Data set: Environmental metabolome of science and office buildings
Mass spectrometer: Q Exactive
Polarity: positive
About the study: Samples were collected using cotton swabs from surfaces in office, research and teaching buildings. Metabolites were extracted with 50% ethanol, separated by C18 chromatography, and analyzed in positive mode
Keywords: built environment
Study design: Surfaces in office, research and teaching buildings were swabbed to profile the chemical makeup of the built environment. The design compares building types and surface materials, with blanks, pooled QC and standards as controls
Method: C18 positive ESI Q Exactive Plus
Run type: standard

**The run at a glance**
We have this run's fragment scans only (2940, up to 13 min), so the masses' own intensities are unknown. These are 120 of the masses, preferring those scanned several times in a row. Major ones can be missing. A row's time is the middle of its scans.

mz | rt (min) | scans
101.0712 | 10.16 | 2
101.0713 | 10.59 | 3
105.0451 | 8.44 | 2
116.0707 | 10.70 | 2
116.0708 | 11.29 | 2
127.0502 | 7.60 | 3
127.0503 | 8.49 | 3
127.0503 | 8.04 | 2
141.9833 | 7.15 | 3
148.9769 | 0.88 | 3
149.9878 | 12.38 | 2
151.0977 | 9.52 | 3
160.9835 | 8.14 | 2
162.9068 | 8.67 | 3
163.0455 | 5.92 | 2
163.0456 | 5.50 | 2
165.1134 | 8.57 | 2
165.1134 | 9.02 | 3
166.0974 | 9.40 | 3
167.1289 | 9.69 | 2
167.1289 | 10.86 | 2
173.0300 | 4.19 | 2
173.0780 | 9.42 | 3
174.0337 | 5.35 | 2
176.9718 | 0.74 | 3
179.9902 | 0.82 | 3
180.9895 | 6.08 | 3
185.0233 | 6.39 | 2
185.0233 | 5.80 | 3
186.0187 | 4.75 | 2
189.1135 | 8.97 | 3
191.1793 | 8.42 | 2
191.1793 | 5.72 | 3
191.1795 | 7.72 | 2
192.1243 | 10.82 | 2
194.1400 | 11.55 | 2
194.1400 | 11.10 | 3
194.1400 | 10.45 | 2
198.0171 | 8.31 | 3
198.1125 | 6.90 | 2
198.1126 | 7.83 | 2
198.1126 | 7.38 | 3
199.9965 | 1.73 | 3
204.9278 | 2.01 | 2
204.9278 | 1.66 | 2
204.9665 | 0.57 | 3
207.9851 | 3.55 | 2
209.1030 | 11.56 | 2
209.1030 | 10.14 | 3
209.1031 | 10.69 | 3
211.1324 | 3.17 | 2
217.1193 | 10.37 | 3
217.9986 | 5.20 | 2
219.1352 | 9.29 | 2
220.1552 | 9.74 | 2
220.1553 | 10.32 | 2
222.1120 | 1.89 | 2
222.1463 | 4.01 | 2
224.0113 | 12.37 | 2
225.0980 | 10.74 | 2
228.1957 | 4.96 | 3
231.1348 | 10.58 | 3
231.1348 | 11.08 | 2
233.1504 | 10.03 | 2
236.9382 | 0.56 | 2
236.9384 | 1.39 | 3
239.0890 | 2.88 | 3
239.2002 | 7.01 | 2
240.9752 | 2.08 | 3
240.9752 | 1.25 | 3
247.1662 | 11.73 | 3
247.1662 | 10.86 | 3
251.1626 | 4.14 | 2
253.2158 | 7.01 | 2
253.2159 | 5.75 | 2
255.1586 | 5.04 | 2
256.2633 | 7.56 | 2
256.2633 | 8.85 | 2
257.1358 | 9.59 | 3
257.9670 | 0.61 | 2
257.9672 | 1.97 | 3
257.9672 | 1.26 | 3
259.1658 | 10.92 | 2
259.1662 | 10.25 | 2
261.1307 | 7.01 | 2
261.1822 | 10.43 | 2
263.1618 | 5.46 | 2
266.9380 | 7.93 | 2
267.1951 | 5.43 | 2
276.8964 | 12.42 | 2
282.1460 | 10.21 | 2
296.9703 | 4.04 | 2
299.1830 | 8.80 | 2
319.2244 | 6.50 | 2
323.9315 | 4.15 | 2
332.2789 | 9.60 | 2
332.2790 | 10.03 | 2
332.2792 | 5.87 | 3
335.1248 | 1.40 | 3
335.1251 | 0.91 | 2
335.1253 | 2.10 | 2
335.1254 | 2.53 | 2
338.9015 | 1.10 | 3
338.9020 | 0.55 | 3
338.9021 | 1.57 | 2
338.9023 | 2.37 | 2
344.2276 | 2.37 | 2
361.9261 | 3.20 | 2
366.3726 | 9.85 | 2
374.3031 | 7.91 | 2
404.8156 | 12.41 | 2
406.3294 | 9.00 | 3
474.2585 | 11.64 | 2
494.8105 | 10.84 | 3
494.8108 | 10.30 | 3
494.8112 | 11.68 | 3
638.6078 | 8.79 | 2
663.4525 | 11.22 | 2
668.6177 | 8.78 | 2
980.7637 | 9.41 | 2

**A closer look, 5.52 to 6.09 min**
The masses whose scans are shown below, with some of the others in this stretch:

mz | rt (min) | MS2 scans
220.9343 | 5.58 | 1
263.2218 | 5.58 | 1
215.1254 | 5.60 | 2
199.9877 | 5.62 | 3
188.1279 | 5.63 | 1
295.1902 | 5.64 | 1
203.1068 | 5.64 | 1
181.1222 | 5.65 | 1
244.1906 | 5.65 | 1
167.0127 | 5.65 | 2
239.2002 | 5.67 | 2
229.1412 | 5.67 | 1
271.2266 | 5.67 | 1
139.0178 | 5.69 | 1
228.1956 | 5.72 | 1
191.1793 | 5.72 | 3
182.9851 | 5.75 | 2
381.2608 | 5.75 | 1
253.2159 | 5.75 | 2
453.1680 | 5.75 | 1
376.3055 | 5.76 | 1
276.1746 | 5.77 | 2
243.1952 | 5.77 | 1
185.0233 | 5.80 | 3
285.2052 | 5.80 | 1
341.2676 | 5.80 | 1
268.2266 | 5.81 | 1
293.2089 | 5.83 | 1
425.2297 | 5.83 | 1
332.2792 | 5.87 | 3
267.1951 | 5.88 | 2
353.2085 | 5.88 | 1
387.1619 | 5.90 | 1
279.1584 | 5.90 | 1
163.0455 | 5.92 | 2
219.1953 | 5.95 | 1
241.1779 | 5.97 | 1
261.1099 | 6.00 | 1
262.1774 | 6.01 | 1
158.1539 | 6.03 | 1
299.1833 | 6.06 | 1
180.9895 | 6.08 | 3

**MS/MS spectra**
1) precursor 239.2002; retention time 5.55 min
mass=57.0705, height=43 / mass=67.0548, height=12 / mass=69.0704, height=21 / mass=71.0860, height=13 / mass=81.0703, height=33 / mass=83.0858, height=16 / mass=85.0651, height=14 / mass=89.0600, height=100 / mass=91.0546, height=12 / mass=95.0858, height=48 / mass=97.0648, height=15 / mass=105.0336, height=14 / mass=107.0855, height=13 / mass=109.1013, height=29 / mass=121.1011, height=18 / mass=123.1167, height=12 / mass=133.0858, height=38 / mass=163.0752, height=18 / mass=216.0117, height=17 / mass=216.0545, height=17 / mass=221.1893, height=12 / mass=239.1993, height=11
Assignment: Likely formula C15H26O2 ([M+H]+, ion C15H27O2+).
Peak assignments:
  57.0705 = C4H9+
  67.0548 = C5H7+
  69.0704 = C5H9+
  71.0860 = C5H11+
  81.0703 = C6H9+
  83.0858 = C6H11+
  85.0651 = C5H9O+
  91.0546 = C7H7+
  95.0858 = C7H11+
  97.0648 = C6H9O+
  107.0855 = C8H11+
  109.1013 = C8H13+
  121.1011 = C9H13+
  123.1167 = C9H15+
  221.1893 = C15H25O+
  239.1993 = C15H27O2+ (precursor)

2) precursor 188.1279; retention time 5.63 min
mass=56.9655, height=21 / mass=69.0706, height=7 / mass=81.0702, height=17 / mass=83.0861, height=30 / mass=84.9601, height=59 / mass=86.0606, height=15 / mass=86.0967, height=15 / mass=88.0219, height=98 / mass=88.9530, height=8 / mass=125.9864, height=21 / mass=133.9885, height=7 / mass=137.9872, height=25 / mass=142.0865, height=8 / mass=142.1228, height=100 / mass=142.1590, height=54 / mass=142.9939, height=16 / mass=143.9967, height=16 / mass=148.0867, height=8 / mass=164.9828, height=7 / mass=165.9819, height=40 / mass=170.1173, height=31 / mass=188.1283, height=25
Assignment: Likely formula C9H17NO3 ([M+H]+, ion C9H18NO3+).

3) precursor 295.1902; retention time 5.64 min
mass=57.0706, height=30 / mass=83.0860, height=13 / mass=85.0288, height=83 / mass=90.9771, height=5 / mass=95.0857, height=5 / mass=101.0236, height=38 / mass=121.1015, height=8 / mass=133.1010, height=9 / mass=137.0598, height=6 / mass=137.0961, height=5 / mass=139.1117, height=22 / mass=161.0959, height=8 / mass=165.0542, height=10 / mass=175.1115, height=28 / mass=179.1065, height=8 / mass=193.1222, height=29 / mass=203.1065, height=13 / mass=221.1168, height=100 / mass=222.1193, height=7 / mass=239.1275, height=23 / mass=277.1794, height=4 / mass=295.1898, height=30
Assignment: Likely formula C17H26O4 ([M+H]+, ion C17H27O4+).
Peak assignments:
  57.0706 = C4H9+
  83.0860 = C6H11+
  85.0288 = C4H5O2+
  95.0857 = C7H11+
  101.0236 = C4H5O3+
  121.1015 = C9H13+
  133.1010 = C10H13+
  137.0598 = C8H9O2+
  137.0961 = C9H13O+
  139.1117 = C9H15O+
  161.0959 = C11H13O+
  165.0542 = C9H9O3+
  175.1115 = C12H15O+
  179.1065 = C11H15O2+
  193.1222 = C12H17O2+
  221.1168 = C13H17O3+
  239.1275 = C13H19O4+
  277.1794 = C17H25O3+
  295.1898 = C17H27O4+ (precursor)

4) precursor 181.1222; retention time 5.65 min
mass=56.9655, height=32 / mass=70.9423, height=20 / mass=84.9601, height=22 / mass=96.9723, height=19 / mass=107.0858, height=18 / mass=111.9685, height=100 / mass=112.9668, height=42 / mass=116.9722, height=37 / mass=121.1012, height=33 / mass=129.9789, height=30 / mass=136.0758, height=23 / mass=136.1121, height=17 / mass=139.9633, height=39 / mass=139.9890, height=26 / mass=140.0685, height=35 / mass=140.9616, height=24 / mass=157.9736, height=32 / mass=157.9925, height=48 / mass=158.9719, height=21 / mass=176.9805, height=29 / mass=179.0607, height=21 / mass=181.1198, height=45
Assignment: Likely formula C11H16O2 ([M+H]+, ion C11H17O2+). Some main peaks are unassigned, so the spectrum may be mixed.

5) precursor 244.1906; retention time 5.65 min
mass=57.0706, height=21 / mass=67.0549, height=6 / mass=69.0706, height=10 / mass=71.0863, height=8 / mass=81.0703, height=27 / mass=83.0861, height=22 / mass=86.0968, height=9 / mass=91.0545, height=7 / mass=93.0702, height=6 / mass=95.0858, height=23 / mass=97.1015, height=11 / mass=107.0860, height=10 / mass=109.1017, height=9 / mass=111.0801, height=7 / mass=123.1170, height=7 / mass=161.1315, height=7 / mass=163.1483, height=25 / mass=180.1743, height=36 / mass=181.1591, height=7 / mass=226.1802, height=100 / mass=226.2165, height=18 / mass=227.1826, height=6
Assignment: Likely formula C13H25NO3 ([M+H]+, ion C13H26NO3+). Class: Fatty Acyls.
Structure candidates for C13H25NO3 [M+H]+, most likely first:
  21% 13-amino-13-oxotridecanoic acid, NC(=O)CCCCCCCCCCCC(=O)O (in silico)
  79% something else
Peak assignments:
  57.0706 = C4H9+
  67.0549 = C5H7+
  69.0706 = C5H9+
  71.0863 = C5H11+
  81.0703 = C6H9+
  83.0861 = C6H11+
  86.0968 = C5H12N+
  91.0545 = C7H7+
  93.0702 = C7H9+
  95.0858 = C7H11+
  97.1015 = C7H13+
  107.0860 = C8H11+
  109.1017 = C8H13+
  111.0801 = C7H11O+
  123.1170 = C9H15+
  163.1483 = C12H19+
  180.1743 = C12H22N+
  181.1591 = C12H21O+
  226.1802 = C13H24NO2+

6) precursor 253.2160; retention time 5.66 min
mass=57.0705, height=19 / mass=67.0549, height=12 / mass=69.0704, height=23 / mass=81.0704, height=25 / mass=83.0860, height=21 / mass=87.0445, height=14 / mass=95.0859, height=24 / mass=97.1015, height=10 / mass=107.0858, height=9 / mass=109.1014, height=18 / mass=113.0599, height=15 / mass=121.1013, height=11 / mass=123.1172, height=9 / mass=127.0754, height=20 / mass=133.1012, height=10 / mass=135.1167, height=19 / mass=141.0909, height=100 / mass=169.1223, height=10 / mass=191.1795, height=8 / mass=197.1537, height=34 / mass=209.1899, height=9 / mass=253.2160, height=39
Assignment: Composition C16H29O2+; not identified further.
Peak assignments:
  57.0705 = C4H9+
  67.0549 = C5H7+
  69.0704 = C5H9+
  81.0704 = C6H9+
  83.0860 = C6H11+
  87.0445 = C4H7O2+
  95.0859 = C7H11+
  97.1015 = C7H13+
  107.0858 = C8H11+
  109.1014 = C8H13+
  113.0599 = C6H9O2+
  121.1013 = C9H13+
  123.1172 = C9H15+
  127.0754 = C7H11O2+
  133.1012 = C10H13+
  135.1167 = C10H15+
  141.0909 = C8H13O2+
  169.1223 = C10H17O2+
  191.1795 = C14H23+
  197.1537 = C12H21O2+
  209.1899 = C14H25O+
  253.2160 = C16H29O2+ (precursor)

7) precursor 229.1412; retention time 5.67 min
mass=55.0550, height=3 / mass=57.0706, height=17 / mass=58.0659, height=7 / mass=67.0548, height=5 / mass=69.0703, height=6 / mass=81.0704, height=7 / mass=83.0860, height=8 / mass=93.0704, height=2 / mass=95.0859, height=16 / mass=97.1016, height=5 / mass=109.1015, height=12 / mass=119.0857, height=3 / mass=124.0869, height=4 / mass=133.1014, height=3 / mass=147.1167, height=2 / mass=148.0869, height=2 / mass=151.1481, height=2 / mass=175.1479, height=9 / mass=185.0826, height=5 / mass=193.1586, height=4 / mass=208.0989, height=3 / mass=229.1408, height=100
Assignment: By mass alone: 148.0869 C8H10N3+, 124.0869 C6H10N3+, 58.0659 C3H8N+, 57.0706 C4H9+. No formula scored well. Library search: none.

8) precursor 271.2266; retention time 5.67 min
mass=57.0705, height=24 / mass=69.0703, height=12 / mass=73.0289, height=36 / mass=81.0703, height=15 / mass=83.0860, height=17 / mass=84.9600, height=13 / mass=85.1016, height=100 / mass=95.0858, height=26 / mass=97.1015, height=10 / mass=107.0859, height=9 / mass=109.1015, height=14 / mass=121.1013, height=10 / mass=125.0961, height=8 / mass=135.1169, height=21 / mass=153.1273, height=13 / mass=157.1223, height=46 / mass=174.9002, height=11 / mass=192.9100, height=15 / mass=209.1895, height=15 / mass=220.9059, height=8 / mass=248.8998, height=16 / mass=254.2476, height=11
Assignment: Tentative composition C16H31O3+.
Peak assignments:
  57.0705 = C4H9+
  69.0703 = C5H9+
  73.0289 = C3H5O2+
  81.0703 = C6H9+
  83.0860 = C6H11+
  85.1016 = C6H13+
  95.0858 = C7H11+
  97.1015 = C7H13+
  107.0859 = C8H11+
  109.1015 = C8H13+
  121.1013 = C9H13+
  125.0961 = C8H13O+
  135.1169 = C10H15+
  153.1273 = C10H17O+
  157.1223 = C9H17O2+
  209.1895 = C14H25O+

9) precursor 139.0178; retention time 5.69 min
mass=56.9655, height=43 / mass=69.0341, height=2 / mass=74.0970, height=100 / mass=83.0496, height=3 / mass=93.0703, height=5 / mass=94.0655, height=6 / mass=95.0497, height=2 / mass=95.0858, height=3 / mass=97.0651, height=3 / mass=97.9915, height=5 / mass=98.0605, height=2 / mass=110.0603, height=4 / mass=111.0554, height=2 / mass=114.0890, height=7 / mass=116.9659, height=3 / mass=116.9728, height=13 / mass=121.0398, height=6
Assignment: No formula scored well. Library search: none.

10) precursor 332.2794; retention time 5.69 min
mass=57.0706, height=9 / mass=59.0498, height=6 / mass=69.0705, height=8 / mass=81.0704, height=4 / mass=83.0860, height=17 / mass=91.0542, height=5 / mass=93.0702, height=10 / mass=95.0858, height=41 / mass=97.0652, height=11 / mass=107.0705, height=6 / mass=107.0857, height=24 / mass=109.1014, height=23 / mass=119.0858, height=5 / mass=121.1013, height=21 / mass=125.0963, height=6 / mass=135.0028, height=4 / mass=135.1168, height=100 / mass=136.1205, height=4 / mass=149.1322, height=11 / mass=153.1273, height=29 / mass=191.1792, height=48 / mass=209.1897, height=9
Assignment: Likely formula C18H34O4 ([M+NH4]+, ion C18H38NO4+).
Structure candidates for C18H34O4 [M+NH4]+, most likely first:
  15% CC(C)CC(C)(C#CC(C)(CC(C)C)OCCO)OCCO
  85% something else
Peak assignments:
  57.0706 = C4H9+
  59.0498 = C3H7O+
  69.0705 = C5H9+
  81.0704 = C6H9+
  83.0860 = C6H11+
  91.0542 = C7H7+
  93.0702 = C7H9+
  95.0858 = C7H11+
  97.0652 = C6H9O+
  107.0705 = C4H11O3+
  107.0857 = C8H11+
  109.1014 = C8H13+
  119.0858 = C9H11+
  121.1013 = C9H13+
  125.0963 = C8H13O+
  135.1168 = C10H15+
  149.1322 = C11H17+
  153.1273 = C10H17O+

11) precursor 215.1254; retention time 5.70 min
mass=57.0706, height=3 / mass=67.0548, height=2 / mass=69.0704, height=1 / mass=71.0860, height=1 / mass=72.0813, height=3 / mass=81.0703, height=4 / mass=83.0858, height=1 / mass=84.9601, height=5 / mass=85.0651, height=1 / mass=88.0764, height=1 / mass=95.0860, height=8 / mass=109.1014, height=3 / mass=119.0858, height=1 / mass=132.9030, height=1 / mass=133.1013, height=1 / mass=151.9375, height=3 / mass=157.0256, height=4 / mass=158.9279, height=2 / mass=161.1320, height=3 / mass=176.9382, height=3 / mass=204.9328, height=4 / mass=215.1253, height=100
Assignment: Likely formula C9H20O4 ([M+Na]+, ion C9H20NaO4+).

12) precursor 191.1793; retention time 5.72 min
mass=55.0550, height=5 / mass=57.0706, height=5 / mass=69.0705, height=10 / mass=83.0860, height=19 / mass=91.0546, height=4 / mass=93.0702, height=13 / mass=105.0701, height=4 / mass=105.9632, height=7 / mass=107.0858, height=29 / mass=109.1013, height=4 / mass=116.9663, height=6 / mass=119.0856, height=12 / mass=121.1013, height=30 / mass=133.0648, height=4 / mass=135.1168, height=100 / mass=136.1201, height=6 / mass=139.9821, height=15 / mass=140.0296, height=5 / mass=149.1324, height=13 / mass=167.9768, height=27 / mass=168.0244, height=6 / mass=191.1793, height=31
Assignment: Composition C14H23+; not identified further. Possibly formed in the source.
Peak assignments:
  55.0550 = C4H7+
  57.0706 = C4H9+
  69.0705 = C5H9+
  83.0860 = C6H11+
  91.0546 = C7H7+
  93.0702 = C7H9+
  105.0701 = C8H9+
  107.0858 = C8H11+
  109.1013 = C8H13+
  119.0856 = C9H11+
  121.1013 = C9H13+
  135.1168 = C10H15+
  149.1324 = C11H17+
  191.1793 = C14H23+ (precursor)

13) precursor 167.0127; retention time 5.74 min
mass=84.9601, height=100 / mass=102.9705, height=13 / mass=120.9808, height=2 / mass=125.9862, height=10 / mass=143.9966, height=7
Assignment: Likely calcium adduct ion: CaC5H7N2O2+.

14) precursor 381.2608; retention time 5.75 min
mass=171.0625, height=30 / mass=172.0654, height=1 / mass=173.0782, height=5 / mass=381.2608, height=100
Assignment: Tentative composition C20H38NaO5+.
Peak assignments:
  171.0625 = C6H12NaO4+
  173.0782 = C6H14NaO4+
  381.2608 = C20H38NaO5+ (precursor)

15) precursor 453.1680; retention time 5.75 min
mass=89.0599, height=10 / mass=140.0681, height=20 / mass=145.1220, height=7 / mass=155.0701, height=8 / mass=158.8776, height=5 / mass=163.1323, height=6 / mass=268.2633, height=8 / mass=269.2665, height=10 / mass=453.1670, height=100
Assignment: Tentative composition C24H30KO6+. This scan alone may not settle the call.

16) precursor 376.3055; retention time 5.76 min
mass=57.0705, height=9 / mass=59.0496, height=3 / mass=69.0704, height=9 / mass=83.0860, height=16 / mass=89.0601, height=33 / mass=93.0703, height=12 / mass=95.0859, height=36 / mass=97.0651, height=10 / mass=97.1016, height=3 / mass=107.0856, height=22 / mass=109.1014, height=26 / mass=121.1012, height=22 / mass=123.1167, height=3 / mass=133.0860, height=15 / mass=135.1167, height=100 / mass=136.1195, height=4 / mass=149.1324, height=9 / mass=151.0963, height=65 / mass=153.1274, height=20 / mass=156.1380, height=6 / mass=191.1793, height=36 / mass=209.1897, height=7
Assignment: Likely formula C20H38O5 ([M+NH4]+, ion C20H42NO5+).
Peak assignments:
  57.0705 = C4H9+
  69.0704 = C5H9+
  83.0860 = C6H11+
  93.0703 = C7H9+
  95.0859 = C7H11+
  97.0651 = C6H9O+
  107.0856 = C8H11+
  109.1014 = C8H13+
  121.1012 = C9H13+
  135.1167 = C10H15+
  149.1324 = C11H17+
  151.0963 = C6H15O4+
  153.1274 = C10H17O+
  156.1380 = C9H18NO+
  191.1793 = C14H23+

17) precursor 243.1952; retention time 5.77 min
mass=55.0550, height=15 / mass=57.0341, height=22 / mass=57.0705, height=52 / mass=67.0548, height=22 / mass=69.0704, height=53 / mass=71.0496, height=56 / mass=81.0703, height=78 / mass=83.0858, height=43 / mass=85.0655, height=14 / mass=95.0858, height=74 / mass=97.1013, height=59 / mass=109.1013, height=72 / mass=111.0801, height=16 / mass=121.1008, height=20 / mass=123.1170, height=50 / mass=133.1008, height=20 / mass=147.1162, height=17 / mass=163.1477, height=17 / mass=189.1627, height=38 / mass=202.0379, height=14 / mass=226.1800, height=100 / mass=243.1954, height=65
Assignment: By mass alone: 123.1170 C9H15+, 109.1013 C8H13+, 97.1013 C7H13+, 95.0858 C7H11+, 85.0655 C5H9O+, 83.0858 C6H11+, 81.0703 C6H9+, 71.0496 C4H7O+, 69.0704 C5H9+, 67.0548 C5H7+, 57.0705 C4H9+, 57.0341 C3H5O+, 55.0550 C4H7+. No formula scored well. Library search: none.

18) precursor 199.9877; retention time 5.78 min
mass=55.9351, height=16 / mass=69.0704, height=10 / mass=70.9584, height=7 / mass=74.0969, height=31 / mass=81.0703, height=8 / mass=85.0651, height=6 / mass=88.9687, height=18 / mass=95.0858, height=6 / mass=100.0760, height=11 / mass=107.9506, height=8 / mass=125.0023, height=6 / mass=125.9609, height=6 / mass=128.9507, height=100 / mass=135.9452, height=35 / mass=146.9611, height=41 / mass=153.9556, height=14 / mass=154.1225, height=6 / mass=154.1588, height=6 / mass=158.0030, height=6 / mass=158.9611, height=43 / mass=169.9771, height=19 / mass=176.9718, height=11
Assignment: Likely inorganic or metal-containing ion.

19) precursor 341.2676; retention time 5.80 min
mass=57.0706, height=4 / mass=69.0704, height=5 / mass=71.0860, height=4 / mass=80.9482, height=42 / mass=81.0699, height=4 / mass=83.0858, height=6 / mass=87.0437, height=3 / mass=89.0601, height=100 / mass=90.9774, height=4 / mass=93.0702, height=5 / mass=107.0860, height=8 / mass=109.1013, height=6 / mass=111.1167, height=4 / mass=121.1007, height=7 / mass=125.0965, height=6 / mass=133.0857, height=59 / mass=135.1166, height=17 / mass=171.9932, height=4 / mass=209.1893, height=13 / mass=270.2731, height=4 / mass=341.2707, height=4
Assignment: Likely formula C20H36O4 ([M+H]+, ion C20H37O4+).
Peak assignments:
  69.0704 = C5H9+
  83.0858 = C6H11+
  93.0702 = C7H9+
  107.0860 = C8H11+
  109.1013 = C8H13+
  121.1007 = C9H13+
  125.0965 = C8H13O+
  135.1166 = C10H15+
  209.1893 = C14H25O+
  341.2707 = C20H37O4+ (precursor)

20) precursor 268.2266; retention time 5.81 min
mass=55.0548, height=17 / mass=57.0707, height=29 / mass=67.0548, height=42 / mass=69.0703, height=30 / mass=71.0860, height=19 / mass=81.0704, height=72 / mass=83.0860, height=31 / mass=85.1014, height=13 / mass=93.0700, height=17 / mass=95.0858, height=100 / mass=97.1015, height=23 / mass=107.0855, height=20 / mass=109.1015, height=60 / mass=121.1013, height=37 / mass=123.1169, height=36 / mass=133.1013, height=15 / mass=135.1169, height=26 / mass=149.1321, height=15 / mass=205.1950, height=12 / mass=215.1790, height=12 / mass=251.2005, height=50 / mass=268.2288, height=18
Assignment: Composition C16H30NO2+; not identified further.
Peak assignments:
  55.0548 = C4H7+
  57.0707 = C4H9+
  67.0548 = C5H7+
  69.0703 = C5H9+
  71.0860 = C5H11+
  81.0704 = C6H9+
  83.0860 = C6H11+
  85.1014 = C6H13+
  93.0700 = C7H9+
  95.0858 = C7H11+
  97.1015 = C7H13+
  107.0855 = C8H11+
  109.1015 = C8H13+
  121.1013 = C9H13+
  123.1169 = C9H15+
  133.1013 = C10H13+
  135.1169 = C10H15+
  149.1321 = C11H17+
  205.1950 = C15H25+
  215.1790 = C16H23+
  251.2005 = C16H27O2+
  268.2288 = C16H30NO2+ (precursor)

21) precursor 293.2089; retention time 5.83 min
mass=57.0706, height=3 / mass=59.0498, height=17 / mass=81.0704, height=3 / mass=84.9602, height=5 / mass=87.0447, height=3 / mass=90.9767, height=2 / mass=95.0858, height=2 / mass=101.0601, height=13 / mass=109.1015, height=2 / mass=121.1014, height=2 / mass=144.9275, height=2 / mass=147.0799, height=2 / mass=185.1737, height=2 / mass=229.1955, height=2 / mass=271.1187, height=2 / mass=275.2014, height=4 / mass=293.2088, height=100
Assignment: Tentative composition C16H30NaO3+. Another ion of the same compound would help confirm this.
Peak assignments:
  57.0706 = C4H9+
  59.0498 = C3H7O+
  81.0704 = C6H9+
  87.0447 = C4H7O2+
  95.0858 = C7H11+
  101.0601 = C5H9O2+
  109.1015 = C8H13+
  121.1014 = C9H13+
  293.2088 = C16H30NaO3+ (precursor)

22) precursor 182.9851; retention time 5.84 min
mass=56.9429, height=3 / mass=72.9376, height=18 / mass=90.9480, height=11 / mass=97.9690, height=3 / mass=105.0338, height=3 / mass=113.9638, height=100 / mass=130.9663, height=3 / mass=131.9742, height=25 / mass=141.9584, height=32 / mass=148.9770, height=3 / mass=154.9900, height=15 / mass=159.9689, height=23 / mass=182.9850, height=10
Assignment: Likely inorganic or metal-containing ion.

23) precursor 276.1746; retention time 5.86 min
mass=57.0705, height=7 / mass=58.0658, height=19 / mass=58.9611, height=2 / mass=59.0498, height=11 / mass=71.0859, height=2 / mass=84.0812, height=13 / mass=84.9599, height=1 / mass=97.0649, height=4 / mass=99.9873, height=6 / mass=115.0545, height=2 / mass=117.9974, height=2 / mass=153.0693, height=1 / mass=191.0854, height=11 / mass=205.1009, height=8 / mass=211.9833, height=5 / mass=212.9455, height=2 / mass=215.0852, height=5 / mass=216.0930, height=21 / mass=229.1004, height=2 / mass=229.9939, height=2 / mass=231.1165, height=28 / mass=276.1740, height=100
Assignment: Likely cyclobenzaprine, CN(C)CCC=C1c2ccccc2C=Cc2ccccc21 (C20H21N, [M+H]+). Class: Dibenzocycloheptenes.
Structure candidates for C20H21N [M+H]+, most likely first:
  72% cyclobenzaprine, CN(C)CCC=C1c2ccccc2C=Cc2ccccc21
  28% something else
Peak assignments:
  57.0705 = C4H9+
  58.0658 = C3H8N+ dimethyliminium
  71.0859 = C5H11+
  84.0812 = C5H10N+
  115.0545 = C9H7+
  153.0693 = C12H9+
  191.0854 = C15H11+
  205.1009 = C16H13+ (piece *C=C1c2ccccc2C=Cc2ccccc21)
  216.0930 = C17H12+•
  231.1165 = C18H15+
  276.1740 = C20H22N+ (precursor)

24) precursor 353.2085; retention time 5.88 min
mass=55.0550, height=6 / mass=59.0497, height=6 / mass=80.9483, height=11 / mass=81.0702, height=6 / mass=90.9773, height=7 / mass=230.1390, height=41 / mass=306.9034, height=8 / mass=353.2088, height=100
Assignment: Appears at about the same time as scan 10, and the two masses fit one molecule, C18H34O4, as [M+NH4]+ there and [M+K]+ here. So this ion is probably C18H34KO4+.

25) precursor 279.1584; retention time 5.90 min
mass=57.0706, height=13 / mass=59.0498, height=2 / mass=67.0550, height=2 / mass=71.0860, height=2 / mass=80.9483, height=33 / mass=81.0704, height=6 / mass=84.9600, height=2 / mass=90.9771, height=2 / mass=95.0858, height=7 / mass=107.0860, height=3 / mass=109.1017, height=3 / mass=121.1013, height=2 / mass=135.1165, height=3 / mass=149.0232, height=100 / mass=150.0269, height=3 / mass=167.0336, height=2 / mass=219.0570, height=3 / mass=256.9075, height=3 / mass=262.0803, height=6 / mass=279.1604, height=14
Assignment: Likely formula C16H22O4 ([M+H]+, ion C16H23O4+). Class: Benzene and substituted derivatives.
Structure candidates for C16H22O4 [M+H]+, most likely first:
  13% Dibutyl phthalate, CCCCOC(=O)c1ccccc1C(=O)OCCCC
  5% Diisobutyl phthalate, CC(C)COC(=O)c1ccccc1C(=O)OCC(C)C
  4% O=C1CCC2(CC1)OOC1(O2)C2CC3CC(C2)CC1C3
  3% MEHP, CCCCC(CC)COC(=O)c1ccccc1C(=O)O
  75% something else
Peak assignments:
  57.0706 = C4H9+
  81.0704 = C6H9+
  95.0858 = C7H11+
  149.0232 = C8H5O3+
  279.1604 = C16H23O4+ (precursor)

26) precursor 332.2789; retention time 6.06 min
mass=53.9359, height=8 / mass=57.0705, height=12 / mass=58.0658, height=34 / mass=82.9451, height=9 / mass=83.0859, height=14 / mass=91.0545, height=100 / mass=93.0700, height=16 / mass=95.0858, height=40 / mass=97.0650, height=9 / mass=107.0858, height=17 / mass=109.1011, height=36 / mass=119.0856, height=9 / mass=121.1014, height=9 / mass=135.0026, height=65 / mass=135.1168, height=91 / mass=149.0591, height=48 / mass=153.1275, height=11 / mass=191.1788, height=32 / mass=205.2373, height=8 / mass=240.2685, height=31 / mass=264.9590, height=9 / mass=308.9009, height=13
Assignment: Composition C18H38NO4+; not identified further. This scan alone may not settle the call.
Peak assignments:
  57.0705 = C4H9+
  83.0859 = C6H11+
  91.0545 = C7H7+
  93.0700 = C7H9+
  95.0858 = C7H11+
  97.0650 = C6H9O+
  107.0858 = C8H11+
  109.1011 = C8H13+
  119.0856 = C9H11+
  121.1014 = C9H13+
  135.1168 = C10H15+
  153.1275 = C10H17O+
  240.2685 = C16H34N+

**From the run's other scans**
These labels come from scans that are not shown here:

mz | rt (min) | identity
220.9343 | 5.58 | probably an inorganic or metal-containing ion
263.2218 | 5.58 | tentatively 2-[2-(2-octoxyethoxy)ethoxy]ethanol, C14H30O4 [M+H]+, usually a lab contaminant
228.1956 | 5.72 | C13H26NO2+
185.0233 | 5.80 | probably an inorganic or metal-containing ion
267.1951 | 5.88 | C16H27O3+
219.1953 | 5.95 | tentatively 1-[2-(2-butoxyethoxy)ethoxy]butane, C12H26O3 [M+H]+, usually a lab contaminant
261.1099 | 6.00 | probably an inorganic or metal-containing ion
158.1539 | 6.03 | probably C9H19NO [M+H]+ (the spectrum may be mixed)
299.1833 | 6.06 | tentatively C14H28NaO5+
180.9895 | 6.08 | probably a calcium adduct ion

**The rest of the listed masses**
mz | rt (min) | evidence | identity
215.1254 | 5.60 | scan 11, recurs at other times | probably C9H20O4 [M+Na]+ (perhaps background, or a peak's tail)
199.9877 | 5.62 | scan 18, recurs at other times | probably an inorganic or metal-containing ion (perhaps background, or a peak's tail)
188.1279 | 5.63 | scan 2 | probably C9H17NO3 [M+H]+
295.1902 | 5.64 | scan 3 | probably C17H26O4 [M+H]+
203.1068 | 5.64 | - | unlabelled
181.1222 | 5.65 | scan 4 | probably C11H16O2 [M+H]+ (the spectrum may be mixed)
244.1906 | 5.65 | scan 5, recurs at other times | probably C13H25NO3 [M+H]+ (perhaps background, or a peak's tail)
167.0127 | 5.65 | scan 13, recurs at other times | probably a calcium adduct ion (perhaps background, or a peak's tail)
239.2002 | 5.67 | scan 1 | probably C15H26O2 [M+H]+
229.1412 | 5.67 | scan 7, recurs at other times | unlabelled (perhaps background, or a peak's tail)
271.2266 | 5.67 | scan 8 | tentatively C16H31O3+
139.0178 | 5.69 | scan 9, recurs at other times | unlabelled (perhaps background, or a peak's tail)
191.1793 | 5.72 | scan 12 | C14H23+
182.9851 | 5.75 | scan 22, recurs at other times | probably an inorganic or metal-containing ion (perhaps background, or a peak's tail)
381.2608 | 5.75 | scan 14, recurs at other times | tentatively C20H38NaO5+ (perhaps background, or a peak's tail)
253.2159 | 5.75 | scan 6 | C16H29O2+
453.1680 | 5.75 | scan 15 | tentatively C24H30KO6+
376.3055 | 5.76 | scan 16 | probably C20H38O5 [M+NH4]+
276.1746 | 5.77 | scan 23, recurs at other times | likely cyclobenzaprine, C20H21N [M+H]+ (perhaps background, or a peak's tail)
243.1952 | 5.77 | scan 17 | unlabelled
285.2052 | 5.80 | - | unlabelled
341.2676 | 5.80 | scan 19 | probably C20H36O4 [M+H]+
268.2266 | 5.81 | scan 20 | C16H30NO2+
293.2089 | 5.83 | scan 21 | tentatively C16H30NaO3+
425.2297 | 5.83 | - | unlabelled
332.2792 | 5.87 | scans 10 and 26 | probably C18H34O4 [M+NH4]+
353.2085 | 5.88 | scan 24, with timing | probably [M+K]+ of the molecule that gives 332.2792 (C18H34O4)
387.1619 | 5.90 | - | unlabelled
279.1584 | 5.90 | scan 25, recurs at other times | probably C16H22O4 [M+H]+ (perhaps background, or a peak's tail)
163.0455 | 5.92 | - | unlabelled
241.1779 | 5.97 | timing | probably [M+Na]+ of the molecule that gives 219.1953 (tentatively 1-[2-(2-butoxyethoxy)ethoxy]butane), usually a lab contaminant
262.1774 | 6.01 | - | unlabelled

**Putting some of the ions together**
- At 5.87 min, 2 masses probably come from one molecule, C18H34O4: 332.2792 [M+NH4]+ and 353.2085 [M+K]+.
- At 5.95 min, 2 masses probably come from one molecule, tentatively 1-[2-(2-butoxyethoxy)ethoxy]butane (C12H26O3), usually a lab contaminant: 219.1953 [M+H]+ and 241.1779 [M+Na]+.